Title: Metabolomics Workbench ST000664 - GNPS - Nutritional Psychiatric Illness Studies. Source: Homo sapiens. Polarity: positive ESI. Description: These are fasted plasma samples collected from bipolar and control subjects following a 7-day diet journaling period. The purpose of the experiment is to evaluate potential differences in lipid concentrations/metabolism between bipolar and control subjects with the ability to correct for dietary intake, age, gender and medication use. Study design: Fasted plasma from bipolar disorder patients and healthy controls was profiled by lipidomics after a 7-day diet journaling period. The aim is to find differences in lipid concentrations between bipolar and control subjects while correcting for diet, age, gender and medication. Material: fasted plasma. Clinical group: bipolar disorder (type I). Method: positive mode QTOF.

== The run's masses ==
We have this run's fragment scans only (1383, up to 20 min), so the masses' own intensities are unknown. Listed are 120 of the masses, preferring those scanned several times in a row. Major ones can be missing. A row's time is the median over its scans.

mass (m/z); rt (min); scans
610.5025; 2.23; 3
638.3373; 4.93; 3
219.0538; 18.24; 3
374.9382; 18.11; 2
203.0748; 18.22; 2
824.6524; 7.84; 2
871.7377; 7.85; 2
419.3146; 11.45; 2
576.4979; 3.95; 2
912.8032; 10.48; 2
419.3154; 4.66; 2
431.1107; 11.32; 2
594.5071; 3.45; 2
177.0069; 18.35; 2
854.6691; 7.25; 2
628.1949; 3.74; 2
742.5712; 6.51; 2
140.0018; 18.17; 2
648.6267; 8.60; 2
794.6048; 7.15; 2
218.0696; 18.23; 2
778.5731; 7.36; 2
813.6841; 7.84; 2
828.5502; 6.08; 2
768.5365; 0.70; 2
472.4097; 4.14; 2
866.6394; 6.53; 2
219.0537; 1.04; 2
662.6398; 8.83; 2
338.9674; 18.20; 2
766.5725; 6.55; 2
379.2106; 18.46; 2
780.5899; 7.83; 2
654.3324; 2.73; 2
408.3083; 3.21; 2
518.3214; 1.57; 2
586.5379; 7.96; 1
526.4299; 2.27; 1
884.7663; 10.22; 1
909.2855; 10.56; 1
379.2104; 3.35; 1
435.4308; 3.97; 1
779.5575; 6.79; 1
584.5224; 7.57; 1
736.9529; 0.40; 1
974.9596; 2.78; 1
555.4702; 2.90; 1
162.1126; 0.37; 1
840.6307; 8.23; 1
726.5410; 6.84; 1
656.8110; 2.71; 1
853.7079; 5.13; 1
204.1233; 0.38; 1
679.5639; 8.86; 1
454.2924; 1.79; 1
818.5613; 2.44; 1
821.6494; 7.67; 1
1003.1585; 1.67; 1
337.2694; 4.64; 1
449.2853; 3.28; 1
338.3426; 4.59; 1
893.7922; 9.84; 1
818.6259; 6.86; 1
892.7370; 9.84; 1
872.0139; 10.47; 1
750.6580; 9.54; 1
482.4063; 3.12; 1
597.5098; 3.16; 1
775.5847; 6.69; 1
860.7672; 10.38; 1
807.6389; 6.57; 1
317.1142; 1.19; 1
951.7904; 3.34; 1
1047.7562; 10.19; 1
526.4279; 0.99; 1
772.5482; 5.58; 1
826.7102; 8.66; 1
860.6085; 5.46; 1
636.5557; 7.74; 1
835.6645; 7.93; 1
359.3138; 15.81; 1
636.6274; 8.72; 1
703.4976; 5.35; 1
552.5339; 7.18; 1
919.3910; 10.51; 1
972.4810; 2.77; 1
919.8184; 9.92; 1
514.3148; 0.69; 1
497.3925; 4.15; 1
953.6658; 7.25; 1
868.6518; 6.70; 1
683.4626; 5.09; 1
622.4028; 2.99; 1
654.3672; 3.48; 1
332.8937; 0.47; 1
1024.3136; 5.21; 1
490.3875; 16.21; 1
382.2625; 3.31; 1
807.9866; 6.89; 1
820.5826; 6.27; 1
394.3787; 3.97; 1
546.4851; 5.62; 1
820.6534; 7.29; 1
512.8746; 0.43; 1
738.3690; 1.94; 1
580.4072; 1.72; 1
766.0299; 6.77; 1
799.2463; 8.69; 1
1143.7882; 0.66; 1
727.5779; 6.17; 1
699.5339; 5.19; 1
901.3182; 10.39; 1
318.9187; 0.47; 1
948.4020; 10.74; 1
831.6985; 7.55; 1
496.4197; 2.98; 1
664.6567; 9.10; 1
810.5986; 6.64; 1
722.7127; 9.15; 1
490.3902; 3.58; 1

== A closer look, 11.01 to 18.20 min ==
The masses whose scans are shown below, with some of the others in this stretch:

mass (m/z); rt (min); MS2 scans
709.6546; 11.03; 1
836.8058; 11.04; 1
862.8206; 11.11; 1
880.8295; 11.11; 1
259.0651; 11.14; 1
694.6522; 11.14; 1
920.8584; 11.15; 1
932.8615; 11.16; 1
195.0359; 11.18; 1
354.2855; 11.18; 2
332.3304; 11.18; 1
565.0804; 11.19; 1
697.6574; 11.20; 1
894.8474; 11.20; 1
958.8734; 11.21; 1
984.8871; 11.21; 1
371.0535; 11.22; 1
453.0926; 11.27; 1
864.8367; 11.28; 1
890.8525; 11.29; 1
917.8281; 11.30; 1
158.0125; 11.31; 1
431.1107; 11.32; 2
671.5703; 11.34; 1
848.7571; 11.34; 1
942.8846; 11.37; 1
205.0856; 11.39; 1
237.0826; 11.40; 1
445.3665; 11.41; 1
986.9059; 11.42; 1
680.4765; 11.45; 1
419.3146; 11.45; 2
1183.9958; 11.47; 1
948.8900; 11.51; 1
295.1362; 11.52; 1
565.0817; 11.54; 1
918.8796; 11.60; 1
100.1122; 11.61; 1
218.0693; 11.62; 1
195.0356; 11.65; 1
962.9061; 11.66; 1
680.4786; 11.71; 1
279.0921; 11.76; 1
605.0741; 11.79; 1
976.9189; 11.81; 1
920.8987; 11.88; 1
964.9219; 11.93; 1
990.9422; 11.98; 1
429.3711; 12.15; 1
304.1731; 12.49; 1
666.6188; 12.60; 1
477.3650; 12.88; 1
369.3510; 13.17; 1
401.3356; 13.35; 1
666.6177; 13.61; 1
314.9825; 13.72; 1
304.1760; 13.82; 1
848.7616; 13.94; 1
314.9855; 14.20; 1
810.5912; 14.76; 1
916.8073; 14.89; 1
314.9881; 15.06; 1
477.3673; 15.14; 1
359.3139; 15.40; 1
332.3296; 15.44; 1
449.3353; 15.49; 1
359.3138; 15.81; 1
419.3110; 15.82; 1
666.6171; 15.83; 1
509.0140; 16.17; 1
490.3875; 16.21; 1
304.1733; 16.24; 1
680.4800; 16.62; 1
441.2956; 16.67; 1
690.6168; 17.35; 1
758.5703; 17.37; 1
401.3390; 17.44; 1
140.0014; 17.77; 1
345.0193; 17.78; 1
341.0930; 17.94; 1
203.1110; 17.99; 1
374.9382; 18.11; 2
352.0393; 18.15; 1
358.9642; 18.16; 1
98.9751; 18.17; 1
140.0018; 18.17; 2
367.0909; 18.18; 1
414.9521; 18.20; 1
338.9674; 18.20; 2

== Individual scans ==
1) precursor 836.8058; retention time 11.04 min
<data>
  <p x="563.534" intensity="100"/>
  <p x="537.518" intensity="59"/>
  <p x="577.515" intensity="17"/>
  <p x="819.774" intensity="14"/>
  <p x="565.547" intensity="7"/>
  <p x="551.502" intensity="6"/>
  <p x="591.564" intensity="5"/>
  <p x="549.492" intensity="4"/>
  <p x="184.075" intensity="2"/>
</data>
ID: Ion formula C53H106NO5+; adduct and structure open. This scan alone may not settle the call. Much of the strong signal is not assigned to this ion.

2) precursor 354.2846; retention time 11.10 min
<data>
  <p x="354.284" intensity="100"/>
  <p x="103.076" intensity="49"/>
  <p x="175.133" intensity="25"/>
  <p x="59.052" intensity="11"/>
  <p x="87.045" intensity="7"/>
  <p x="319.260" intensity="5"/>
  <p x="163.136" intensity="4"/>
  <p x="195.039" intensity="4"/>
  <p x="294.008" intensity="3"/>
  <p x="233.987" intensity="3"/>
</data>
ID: Likely formula C17H36O6 ([M+NH4]+, ion C17H40NO6+). This scan alone may not settle the call.
Assigned peaks:
  103.076 C5H11O2+
  175.133 C9H19O3+
  354.284 C17H40NO6+ (precursor)
Possible structures for C17H36O6 [M+NH4]+ (probability):
  CCCCOCCOCCOCOCCOCCOCCCC (34%)
  something else (66%)

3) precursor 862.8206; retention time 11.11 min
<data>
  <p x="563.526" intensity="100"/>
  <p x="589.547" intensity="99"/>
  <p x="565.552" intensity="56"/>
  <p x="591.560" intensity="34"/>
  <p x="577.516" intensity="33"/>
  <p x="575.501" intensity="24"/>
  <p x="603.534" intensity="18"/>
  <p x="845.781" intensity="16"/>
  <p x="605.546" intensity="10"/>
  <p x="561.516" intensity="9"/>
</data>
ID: Tentative composition C55H108NO5+. Another ion of the same compound would help confirm this.
Assigned peaks:
  565.552 C37H73O3+
  577.516 C37H69O4+
  605.546 C39H73O4+

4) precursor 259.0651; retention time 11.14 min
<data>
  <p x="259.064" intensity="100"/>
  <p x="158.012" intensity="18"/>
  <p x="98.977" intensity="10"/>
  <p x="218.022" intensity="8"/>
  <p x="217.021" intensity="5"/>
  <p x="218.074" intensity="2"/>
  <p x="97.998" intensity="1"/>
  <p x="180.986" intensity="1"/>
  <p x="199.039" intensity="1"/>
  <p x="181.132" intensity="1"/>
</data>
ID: Probably not a sample metabolite as such: iron adduct ion, FeC13H17NO+.

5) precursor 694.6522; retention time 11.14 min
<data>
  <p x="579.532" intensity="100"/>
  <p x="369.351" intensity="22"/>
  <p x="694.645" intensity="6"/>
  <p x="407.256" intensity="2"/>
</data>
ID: Tentative composition C47H84NO2+. This scan alone may not settle the call.

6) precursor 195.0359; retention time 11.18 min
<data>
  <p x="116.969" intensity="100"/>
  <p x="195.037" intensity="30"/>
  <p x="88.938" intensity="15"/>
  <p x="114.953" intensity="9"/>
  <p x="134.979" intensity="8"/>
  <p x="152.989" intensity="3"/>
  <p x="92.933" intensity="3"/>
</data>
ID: Reads as inorganic or metal-containing ion.

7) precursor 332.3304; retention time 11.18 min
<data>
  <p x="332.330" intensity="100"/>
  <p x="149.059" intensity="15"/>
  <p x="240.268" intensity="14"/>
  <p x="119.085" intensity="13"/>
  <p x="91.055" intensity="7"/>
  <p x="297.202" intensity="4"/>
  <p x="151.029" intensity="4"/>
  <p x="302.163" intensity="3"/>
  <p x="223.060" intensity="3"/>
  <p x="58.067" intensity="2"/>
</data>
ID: Ion formula C23H42N+; adduct and structure open.

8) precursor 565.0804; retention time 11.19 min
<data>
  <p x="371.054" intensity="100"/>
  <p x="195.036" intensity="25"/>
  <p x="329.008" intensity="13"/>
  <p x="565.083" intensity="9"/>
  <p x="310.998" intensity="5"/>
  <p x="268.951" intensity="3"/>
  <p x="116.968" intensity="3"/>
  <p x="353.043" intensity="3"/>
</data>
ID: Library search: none. Formula candidates: C27H22N2O8PS+ 0.11.

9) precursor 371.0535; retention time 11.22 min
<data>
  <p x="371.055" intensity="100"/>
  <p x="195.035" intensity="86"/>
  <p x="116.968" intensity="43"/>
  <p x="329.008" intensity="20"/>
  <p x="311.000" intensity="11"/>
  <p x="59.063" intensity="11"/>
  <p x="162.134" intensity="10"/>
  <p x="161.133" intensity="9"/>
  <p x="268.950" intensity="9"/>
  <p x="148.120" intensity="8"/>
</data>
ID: Reads as metal adduct ion. This scan alone may not settle the call.

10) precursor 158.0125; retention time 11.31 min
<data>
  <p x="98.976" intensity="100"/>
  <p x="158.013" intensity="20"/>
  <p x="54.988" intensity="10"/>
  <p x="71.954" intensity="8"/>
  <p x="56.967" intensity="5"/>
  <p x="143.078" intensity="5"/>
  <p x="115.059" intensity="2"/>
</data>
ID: Reads as inorganic or metal-containing ion.

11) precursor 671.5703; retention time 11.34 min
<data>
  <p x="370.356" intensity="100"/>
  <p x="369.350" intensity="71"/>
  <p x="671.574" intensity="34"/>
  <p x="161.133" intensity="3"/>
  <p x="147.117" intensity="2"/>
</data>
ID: A weak lead: CE 18:2, C45H76O2, [M+Na]+.

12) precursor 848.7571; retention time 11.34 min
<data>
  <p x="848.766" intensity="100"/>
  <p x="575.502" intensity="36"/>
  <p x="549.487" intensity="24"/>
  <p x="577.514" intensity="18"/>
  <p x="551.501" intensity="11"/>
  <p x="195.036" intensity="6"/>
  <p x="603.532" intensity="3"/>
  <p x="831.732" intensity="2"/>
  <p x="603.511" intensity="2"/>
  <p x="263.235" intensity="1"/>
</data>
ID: Tentative composition C53H100NO6+.

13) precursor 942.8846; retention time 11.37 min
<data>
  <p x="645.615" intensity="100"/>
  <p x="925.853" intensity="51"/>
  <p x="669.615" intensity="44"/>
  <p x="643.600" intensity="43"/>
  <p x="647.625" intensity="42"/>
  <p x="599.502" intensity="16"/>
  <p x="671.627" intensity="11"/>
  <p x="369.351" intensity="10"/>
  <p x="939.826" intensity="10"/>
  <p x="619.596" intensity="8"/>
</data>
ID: Tentative composition C61H116NO5+.
Assigned peaks:
  369.351 C27H45+
  643.600 C43H79O3+
  645.615 C43H81O3+
  669.615 C45H81O3+
  925.853 C61H113O5+ (NH3 lost)

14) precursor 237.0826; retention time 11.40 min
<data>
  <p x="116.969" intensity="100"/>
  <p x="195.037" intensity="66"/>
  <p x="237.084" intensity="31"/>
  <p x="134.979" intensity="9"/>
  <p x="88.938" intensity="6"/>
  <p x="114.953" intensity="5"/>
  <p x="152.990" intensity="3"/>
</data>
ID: Reads as inorganic or metal-containing ion.

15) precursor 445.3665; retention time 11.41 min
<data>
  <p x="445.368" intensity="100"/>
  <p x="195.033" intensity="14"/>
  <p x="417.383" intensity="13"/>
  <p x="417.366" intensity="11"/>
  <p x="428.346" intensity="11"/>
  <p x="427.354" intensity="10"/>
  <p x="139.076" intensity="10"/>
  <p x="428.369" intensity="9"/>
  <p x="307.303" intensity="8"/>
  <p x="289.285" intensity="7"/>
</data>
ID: Tentative composition C29H49O3+.

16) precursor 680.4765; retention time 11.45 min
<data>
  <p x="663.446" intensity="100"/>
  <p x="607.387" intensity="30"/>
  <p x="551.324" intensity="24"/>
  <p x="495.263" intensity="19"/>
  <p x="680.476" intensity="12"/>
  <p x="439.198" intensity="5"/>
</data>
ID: Ion formula C42H67NO4P+; adduct and structure open.

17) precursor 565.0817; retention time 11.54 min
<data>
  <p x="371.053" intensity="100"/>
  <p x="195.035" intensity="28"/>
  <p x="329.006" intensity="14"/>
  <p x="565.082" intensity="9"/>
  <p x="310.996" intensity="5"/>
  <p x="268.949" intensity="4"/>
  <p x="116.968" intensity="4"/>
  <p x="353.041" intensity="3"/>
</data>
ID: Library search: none. Formula candidates: C27H22N2O8PS+ 0.13.

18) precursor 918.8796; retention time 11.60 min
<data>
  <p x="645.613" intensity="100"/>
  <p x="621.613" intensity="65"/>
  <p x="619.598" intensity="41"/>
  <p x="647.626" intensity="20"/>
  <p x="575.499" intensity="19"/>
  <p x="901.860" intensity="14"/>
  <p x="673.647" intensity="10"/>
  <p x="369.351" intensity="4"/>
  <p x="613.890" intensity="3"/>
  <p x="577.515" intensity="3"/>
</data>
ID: Tentative composition C59H116NO5+. This scan alone may not settle the call.

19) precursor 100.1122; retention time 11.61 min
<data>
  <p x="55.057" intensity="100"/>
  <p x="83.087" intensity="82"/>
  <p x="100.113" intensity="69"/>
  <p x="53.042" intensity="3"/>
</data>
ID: Ion formula C6H14N+; adduct and structure open.

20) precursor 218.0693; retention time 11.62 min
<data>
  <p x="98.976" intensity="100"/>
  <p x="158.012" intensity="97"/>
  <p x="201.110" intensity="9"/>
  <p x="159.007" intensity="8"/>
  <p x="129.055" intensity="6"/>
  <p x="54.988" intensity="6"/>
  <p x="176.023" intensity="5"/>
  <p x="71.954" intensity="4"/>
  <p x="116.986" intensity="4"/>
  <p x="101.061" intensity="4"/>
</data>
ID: Probably not a sample metabolite as such: calcium adduct ion, CaC7H16NO4+.

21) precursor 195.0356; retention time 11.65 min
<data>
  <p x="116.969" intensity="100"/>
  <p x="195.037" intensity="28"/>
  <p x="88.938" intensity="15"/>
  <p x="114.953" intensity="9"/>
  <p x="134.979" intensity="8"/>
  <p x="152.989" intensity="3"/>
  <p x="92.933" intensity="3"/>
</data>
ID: Reads as inorganic or metal-containing ion.

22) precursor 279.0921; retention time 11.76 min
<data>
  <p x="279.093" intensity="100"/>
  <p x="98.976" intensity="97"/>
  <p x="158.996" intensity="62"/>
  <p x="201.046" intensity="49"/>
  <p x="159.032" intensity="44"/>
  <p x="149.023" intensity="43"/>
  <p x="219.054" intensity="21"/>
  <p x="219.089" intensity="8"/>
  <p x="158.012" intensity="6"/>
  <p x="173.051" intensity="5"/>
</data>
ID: Ion formula C18H16OP+; adduct and structure open. Much of the strong signal is not assigned to this ion.

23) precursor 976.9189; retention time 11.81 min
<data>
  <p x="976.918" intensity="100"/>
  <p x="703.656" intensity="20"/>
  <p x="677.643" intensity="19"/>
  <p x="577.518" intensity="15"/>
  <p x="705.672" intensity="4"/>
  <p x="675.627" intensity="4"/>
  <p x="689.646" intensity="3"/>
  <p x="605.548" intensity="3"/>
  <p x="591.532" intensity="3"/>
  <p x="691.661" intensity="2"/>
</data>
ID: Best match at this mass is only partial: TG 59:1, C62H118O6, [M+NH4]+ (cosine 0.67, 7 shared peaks). No confident formula.

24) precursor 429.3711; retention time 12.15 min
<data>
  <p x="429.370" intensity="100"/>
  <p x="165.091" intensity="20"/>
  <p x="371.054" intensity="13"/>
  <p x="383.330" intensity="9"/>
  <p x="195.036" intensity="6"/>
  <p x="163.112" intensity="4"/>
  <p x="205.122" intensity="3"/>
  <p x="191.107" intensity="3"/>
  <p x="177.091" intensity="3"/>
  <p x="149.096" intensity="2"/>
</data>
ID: Likely formula C29H48O2 ([M+H]+, ion C29H49O2+).
Assigned peaks:
  149.096 C10H13O+
  163.112 C11H15O+
  165.091 C10H13O2+
  177.091 C11H13O2+
  191.107 C12H15O2+
  205.122 C13H17O2+
  383.330 C27H43O+ (C2H6O lost)
  429.370 C29H49O2+ (precursor)
Possible structures for C29H48O2 [M+H]+ (probability):
  Cc1c(C)c2c(c(C)c1O)CCC(C)(C=CCC(C)CCCC(C)CCCC(C)C)O2 (25%)
  C=C(C)C(CCC(C)CCCC(C)C)CCC1(C)CCc2c(C)c(O)c(C)c(C)c2O1 (3%)
  something else (72%)

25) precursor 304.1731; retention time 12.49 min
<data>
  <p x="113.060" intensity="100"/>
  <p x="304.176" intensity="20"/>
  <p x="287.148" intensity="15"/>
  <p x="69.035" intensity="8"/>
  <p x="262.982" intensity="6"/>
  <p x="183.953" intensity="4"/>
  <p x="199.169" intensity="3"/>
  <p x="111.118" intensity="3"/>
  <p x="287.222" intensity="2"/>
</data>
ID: Likely C=C(C)C(=O)OCCOCCOCCOC(=O)C(=C)C (C14H22O6, [M+NH4]+).
Assigned peaks:
  113.060 C6H9O2+
  287.148 C14H23O6+ (NH3 lost)
  304.176 C14H26NO6+ (precursor)
Possible structures for C14H22O6 [M+NH4]+ (probability):
  C=C(C)C(=O)OCCOCCOCCOC(=O)C(=C)C (79%)
  something else (21%)

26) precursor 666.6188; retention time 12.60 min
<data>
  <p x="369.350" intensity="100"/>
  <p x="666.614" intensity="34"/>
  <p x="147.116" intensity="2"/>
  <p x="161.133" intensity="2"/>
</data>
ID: Level 3: CE 18:2 | C45H76O2 | [M+NH4]+. The chain is known only by its carbons and double bonds.
Assigned peaks:
  369.350 C27H45+
  666.614 C45H80NO2+ (precursor)

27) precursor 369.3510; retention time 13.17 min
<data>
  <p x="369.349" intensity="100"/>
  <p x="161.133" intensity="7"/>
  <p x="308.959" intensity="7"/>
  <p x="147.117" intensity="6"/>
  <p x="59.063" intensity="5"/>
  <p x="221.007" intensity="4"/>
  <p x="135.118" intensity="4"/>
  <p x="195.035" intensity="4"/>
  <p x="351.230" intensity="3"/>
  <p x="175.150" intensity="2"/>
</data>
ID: Ion formula C27H45+; adduct and structure open.

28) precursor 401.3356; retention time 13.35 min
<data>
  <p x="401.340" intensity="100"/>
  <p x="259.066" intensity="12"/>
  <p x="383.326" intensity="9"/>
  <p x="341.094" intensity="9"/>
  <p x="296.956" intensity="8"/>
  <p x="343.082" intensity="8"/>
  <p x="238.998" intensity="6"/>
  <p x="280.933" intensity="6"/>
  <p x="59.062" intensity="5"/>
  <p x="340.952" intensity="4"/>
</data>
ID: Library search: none. No confident formula. Losses from the precursor: H2O to 383.326.

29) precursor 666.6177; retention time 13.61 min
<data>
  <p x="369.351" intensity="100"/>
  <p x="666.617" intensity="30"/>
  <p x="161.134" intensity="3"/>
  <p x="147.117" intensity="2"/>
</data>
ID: Fragments are those of a cholesteryl ester. Mass fits CE 18:2, C45H76O2, as [M+NH4]+.
Assigned peaks:
  369.351 C27H45+
  666.617 C45H80NO2+ (precursor)

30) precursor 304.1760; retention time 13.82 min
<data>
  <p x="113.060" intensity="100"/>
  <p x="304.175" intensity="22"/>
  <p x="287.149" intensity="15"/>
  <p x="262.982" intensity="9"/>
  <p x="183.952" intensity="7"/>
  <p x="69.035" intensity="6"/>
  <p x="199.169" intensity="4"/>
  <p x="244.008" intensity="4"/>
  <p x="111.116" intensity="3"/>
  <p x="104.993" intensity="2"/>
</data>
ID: Likely C=C(C)C(=O)OCCOCCOCCOC(=O)C(=C)C (C14H22O6, [M+NH4]+).
Assigned peaks:
  113.060 C6H9O2+
  287.149 C14H23O6+ (NH3 lost)
  304.175 C14H26NO6+ (precursor)
Possible structures for C14H22O6 [M+NH4]+ (probability):
  C=C(C)C(=O)OCCOCCOCCOC(=O)C(=C)C (79%)
  something else (21%)

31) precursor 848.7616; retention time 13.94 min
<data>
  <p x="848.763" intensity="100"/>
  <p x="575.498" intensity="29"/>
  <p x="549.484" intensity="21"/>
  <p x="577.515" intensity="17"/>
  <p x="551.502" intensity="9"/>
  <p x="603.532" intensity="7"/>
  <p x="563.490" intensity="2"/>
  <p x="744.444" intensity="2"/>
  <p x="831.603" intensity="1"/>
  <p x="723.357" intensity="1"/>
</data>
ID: Ion formula C53H102NO6+; adduct and structure open.
Assigned peaks:
  549.484 C35H65O4+
  551.502 C35H67O4+
  577.515 C37H69O4+
  603.532 C39H71O4+
  848.763 C53H102NO6+ (precursor)

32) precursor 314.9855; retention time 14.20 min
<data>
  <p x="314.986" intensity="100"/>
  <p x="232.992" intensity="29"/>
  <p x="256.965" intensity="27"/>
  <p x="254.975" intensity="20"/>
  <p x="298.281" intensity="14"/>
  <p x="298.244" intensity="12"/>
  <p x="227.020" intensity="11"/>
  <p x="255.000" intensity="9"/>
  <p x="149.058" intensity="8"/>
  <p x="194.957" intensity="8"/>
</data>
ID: Reads as metal adduct ion.

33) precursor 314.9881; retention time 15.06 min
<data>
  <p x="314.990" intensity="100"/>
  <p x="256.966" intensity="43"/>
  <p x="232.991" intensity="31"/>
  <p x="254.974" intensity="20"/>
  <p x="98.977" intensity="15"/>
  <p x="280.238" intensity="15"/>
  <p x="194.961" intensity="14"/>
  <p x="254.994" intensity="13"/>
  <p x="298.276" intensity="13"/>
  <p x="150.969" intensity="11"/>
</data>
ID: Reads as metal adduct ion.

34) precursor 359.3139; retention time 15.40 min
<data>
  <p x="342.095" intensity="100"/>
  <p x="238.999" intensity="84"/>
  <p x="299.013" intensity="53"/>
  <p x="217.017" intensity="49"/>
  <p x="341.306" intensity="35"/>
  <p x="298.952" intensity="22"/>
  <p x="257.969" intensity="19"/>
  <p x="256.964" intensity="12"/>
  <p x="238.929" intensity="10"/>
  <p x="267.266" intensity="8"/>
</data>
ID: Ion formula C21H43O4+; adduct and structure open. This scan alone may not settle the call.

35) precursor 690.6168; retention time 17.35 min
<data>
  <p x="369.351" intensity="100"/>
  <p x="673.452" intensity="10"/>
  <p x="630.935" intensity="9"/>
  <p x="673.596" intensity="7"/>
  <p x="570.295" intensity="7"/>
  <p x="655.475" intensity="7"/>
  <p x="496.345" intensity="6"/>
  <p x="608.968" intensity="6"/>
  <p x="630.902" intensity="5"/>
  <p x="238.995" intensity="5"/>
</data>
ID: Lipid: CE 20:4 (C47H76O2, [M+NH4]+).
Assigned peaks:
  369.351 C27H45+
  673.596 C47H77O2+ (NH3 lost)

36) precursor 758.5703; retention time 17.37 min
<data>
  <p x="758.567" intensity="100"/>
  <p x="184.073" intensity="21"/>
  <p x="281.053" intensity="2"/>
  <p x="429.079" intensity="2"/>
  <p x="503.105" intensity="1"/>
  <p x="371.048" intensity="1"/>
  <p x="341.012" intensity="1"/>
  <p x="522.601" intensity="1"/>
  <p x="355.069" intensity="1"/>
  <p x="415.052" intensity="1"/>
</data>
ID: Level 3: PC 34:2 | C42H80NO8P | [M+H]+.
Assigned peaks:
  184.073 C5H15NO4P+
  758.567 C42H81NO8P+ (precursor)

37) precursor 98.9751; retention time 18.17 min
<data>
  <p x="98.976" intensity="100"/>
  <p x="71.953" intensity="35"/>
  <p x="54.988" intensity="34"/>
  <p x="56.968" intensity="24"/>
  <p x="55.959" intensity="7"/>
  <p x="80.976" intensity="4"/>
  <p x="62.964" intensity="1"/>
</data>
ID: Reads as inorganic or metal-containing ion.

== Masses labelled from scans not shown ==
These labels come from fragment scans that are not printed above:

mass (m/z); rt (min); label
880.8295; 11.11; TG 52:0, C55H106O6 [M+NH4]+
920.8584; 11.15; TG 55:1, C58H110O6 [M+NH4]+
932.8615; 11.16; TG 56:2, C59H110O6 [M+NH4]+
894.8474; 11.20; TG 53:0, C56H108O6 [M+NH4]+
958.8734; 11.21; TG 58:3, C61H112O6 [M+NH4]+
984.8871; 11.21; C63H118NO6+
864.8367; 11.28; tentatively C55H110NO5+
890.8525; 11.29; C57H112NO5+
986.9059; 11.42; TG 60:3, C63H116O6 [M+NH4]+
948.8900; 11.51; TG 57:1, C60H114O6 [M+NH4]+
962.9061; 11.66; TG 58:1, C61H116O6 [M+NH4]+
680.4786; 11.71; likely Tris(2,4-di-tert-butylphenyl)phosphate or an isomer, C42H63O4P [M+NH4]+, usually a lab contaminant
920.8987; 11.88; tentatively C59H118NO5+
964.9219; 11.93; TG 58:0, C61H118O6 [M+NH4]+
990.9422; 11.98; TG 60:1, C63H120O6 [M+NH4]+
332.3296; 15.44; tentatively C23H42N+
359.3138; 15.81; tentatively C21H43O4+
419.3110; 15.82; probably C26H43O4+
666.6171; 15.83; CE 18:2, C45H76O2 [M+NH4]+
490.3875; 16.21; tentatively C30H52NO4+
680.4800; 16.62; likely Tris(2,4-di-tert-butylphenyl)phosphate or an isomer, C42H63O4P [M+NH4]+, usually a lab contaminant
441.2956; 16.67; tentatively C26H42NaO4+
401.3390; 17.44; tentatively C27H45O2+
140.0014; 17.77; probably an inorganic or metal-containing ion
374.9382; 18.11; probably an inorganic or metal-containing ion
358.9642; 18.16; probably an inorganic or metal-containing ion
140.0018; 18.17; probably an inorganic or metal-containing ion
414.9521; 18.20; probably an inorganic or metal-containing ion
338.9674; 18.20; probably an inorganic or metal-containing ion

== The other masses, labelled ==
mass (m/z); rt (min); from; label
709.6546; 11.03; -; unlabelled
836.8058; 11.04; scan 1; probably C53H106NO5+ (the spectrum may be mixed)
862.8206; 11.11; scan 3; tentatively C55H108NO5+
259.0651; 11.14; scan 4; probably an iron adduct ion
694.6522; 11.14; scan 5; tentatively C47H84NO2+
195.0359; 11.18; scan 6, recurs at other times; probably an inorganic or metal-containing ion (perhaps background, or a peak's tail)
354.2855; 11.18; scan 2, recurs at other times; probably C17H36O6 [M+NH4]+ (perhaps background, or a peak's tail)
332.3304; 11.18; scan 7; probably C23H42N+
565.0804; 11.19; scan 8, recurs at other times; unlabelled (perhaps background, or a peak's tail)
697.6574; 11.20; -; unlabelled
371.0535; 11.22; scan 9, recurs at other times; probably a metal adduct ion (perhaps background, or a peak's tail)
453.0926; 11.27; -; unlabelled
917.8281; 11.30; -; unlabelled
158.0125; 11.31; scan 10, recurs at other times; probably an inorganic or metal-containing ion (perhaps background, or a peak's tail)
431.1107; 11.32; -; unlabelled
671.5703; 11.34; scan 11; tentatively CE 18:2, C45H76O2 [M+Na]+
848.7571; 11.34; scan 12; perhaps an isotope peak of C53H100NO6+
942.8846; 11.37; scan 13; tentatively C61H116NO5+
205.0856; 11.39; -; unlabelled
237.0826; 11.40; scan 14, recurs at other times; probably an inorganic or metal-containing ion (perhaps background, or a peak's tail)
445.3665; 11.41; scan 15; tentatively C29H49O3+
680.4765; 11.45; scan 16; probably C42H67NO4P+
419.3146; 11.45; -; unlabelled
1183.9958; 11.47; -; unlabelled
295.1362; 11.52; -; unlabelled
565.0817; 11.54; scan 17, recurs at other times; unlabelled (perhaps background, or a peak's tail)
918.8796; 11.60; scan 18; tentatively C59H116NO5+
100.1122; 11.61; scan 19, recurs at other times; probably C6H14N+ (perhaps background, or a peak's tail)
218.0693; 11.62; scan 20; probably a calcium adduct ion
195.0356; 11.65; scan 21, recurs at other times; probably an inorganic or metal-containing ion (perhaps background, or a peak's tail)
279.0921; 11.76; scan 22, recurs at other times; probably C18H16OP+ (the spectrum may be mixed) (perhaps background, or a peak's tail)
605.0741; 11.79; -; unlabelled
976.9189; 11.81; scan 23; unlabelled
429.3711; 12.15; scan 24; probably C29H48O2 [M+H]+
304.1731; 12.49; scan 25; likely C=C(C)C(=O)OCCOCCOCCOC(=O)C(=C)C, C14H22O6 [M+NH4]+, usually a lab contaminant
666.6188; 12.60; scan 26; CE 18:2, C45H76O2 [M+NH4]+
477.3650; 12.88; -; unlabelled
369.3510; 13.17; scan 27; probably C27H45+
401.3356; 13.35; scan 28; unlabelled
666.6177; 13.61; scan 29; CE 18:2, C45H76O2 [M+NH4]+
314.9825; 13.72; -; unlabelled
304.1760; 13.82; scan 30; likely C=C(C)C(=O)OCCOCCOCCOC(=O)C(=C)C, C14H22O6 [M+NH4]+, usually a lab contaminant
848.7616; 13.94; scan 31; C53H102NO6+
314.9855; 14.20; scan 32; probably a metal adduct ion
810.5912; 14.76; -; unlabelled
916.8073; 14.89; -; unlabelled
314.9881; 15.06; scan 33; probably a metal adduct ion
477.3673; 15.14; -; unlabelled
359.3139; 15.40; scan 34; probably C21H43O4+
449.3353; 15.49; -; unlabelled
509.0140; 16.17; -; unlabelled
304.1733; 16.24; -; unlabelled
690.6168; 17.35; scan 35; CE 20:4, C47H76O2 [M+NH4]+
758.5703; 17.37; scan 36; PC 34:2, C42H80NO8P [M+H]+
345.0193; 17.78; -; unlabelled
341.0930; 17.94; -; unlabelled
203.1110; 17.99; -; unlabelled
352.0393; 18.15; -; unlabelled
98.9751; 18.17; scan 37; probably an inorganic or metal-containing ion
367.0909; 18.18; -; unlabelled